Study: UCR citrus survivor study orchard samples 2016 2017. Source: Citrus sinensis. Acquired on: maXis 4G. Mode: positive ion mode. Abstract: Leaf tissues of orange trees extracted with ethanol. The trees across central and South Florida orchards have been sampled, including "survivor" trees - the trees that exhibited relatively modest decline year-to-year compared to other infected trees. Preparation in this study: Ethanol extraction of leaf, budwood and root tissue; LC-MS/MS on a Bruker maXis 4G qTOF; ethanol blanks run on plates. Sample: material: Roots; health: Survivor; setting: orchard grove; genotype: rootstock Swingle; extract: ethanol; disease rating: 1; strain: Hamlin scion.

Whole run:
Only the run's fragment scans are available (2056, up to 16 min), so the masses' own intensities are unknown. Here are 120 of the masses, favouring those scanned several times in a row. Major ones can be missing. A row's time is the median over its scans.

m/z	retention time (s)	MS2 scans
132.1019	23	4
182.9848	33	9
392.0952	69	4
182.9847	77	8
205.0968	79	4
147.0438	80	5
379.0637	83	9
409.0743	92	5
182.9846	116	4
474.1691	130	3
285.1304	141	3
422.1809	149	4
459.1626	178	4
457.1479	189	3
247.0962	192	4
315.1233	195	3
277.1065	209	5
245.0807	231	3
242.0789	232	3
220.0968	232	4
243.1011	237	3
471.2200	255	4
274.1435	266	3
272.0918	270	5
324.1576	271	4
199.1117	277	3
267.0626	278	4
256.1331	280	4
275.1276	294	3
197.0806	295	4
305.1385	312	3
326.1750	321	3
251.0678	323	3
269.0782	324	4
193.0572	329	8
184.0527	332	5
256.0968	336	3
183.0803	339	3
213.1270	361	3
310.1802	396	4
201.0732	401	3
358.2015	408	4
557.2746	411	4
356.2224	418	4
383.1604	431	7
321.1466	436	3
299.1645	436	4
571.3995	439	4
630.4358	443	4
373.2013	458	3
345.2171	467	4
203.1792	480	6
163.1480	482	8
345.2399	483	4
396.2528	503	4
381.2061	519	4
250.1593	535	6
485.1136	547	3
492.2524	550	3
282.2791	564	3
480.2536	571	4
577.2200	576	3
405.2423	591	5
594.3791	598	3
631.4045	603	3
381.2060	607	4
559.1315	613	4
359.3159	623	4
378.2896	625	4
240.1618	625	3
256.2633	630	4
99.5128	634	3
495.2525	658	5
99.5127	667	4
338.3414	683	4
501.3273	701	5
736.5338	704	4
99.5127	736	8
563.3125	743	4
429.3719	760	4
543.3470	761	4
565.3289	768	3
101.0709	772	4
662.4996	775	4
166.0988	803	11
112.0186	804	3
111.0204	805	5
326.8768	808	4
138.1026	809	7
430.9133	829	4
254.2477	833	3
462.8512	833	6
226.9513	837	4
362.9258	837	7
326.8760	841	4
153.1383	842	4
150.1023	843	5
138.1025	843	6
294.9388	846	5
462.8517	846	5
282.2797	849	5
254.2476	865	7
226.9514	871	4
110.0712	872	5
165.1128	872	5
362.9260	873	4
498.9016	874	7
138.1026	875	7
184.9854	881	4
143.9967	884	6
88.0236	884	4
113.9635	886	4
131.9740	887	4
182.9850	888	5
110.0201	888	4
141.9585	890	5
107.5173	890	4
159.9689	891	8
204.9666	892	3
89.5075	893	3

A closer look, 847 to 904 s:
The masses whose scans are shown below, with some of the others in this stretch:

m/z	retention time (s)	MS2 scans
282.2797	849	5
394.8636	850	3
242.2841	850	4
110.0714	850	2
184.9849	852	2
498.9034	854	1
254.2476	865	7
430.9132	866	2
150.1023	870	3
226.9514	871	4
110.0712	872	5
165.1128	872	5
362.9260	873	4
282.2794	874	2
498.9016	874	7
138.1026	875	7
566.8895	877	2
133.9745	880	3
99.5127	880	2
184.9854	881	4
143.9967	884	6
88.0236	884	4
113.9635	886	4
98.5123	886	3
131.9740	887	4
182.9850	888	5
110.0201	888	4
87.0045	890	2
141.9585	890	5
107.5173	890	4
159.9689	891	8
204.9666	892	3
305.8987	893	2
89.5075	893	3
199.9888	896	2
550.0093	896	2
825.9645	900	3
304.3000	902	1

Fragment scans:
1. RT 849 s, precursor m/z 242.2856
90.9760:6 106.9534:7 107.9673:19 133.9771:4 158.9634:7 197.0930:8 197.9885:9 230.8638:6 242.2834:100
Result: Ion formula probably C16H36N+. This scan alone may not settle the call.

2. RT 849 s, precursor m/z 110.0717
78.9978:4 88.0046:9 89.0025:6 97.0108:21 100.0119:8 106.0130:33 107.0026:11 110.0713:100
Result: Composition C5H8N3+; not identified further. This scan alone may not settle the call.

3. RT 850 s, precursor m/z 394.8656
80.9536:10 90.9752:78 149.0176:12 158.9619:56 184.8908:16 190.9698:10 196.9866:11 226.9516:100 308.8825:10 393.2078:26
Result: Reads as inorganic or metal-containing ion. (p = 0.80)

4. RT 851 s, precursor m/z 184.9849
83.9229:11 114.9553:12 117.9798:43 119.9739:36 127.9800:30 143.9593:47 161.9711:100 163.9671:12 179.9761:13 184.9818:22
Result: Reads as inorganic or metal-containing ion. (p = 0.80)

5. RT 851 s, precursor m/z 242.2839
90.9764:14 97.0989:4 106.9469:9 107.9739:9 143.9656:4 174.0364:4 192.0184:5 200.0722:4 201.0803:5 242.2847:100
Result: Ion formula probably C16H36N+. This scan alone may not settle the call.

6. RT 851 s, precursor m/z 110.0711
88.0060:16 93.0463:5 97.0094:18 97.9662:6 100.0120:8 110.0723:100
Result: Ion C5H8N3+, likely [M+H]+ of C5H7N3; structure open.

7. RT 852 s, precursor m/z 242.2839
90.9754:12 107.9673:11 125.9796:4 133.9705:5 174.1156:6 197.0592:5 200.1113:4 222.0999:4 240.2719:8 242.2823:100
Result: Ion formula probably C16H36N+.

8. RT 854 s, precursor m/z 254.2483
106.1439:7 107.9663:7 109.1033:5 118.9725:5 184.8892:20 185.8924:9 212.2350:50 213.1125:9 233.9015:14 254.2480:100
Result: Ion formula probably C16H32NO+.

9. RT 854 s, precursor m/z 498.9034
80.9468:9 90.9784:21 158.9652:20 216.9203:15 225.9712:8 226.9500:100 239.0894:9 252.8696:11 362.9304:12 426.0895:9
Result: Reads as salt cluster ion. This scan alone may not settle the call. (p = 0.77)

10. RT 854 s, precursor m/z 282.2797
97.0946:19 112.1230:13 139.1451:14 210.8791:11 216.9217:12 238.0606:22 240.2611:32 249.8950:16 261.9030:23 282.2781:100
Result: Ion formula probably C18H36NO+. This scan alone may not settle the call. Much of the strong signal is not assigned to this ion.

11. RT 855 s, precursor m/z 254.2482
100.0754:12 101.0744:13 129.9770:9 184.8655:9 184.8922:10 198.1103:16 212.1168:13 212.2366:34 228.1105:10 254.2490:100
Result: Ion formula probably C16H32NO+. This scan alone may not settle the call.

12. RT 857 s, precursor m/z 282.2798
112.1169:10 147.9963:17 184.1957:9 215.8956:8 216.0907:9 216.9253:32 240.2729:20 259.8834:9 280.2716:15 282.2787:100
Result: Composition C18H36NO+; not identified further. This scan alone may not settle the call.

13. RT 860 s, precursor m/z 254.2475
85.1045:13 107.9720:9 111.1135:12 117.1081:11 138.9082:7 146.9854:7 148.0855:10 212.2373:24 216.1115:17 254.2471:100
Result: Ion formula probably C16H32NO+.

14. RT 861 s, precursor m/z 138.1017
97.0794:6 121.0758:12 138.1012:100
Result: Ion C7H12N3+, likely [M+H]+ of C7H11N3; structure open. This scan alone may not settle the call. (p = 0.81).
Candidates for C7H11N3 [M+H]+, with the chance of each:
6-ethyl-2-methylpyrimidin-4-amine, CCc1cc(N)nc(C)n1 (0.06)
5-ethyl-1-methylpyrimidin-2-imine, CCc1cnc(=N)n(C)c1 (0.03)
5-ethenyl-N,2-dimethyl-1H-imidazol-4-amine, C=Cc1[nH]c(C)nc1NC (0.03)
none of these (0.88)
Annotated peaks:
121.0758: C7H9N2+ (loss of NH3)
138.1012: C7H12N3+ (precursor)

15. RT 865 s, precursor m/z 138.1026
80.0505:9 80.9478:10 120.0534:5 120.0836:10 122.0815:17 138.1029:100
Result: Ion C7H12N3+, likely [M+H]+ of C7H11N3; structure open.

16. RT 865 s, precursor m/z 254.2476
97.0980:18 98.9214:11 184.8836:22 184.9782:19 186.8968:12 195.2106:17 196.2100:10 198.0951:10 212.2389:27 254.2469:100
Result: Ion formula probably C16H32NO+.

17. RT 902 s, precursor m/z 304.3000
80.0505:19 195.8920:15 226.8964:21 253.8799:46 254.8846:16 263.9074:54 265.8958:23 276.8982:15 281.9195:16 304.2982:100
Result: Ion formula probably C21H38N+. Much of the strong signal is not assigned to this ion.

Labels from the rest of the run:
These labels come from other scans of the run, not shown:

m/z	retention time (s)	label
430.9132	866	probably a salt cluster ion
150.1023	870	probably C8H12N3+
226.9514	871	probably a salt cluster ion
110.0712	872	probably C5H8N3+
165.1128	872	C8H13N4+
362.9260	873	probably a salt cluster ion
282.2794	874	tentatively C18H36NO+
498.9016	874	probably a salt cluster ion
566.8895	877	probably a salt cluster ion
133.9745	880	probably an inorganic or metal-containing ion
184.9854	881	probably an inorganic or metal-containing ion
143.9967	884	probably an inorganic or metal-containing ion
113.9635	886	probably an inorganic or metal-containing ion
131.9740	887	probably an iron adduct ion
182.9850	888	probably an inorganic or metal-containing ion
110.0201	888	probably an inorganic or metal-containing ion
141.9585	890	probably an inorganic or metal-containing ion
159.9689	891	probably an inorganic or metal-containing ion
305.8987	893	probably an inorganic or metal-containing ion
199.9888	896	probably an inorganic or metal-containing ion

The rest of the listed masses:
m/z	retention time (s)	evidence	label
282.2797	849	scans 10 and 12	tentatively C18H36NO+ (the spectrum may be mixed)
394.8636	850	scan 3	probably an inorganic or metal-containing ion
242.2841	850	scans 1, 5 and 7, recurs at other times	tentatively C16H36N+ (perhaps background, or a peak's tail)
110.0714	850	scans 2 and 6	probably C5H7N3 [M+H]+
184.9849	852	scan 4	probably an inorganic or metal-containing ion
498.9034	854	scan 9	probably a salt cluster ion
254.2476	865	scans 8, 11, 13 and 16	tentatively C16H32NO+
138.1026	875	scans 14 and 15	probably C7H11N3 [M+H]+
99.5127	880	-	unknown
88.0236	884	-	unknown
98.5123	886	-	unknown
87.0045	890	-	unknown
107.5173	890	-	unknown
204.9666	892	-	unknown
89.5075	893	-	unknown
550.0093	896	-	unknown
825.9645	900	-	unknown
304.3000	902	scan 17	tentatively C21H38N+ (the spectrum may be mixed)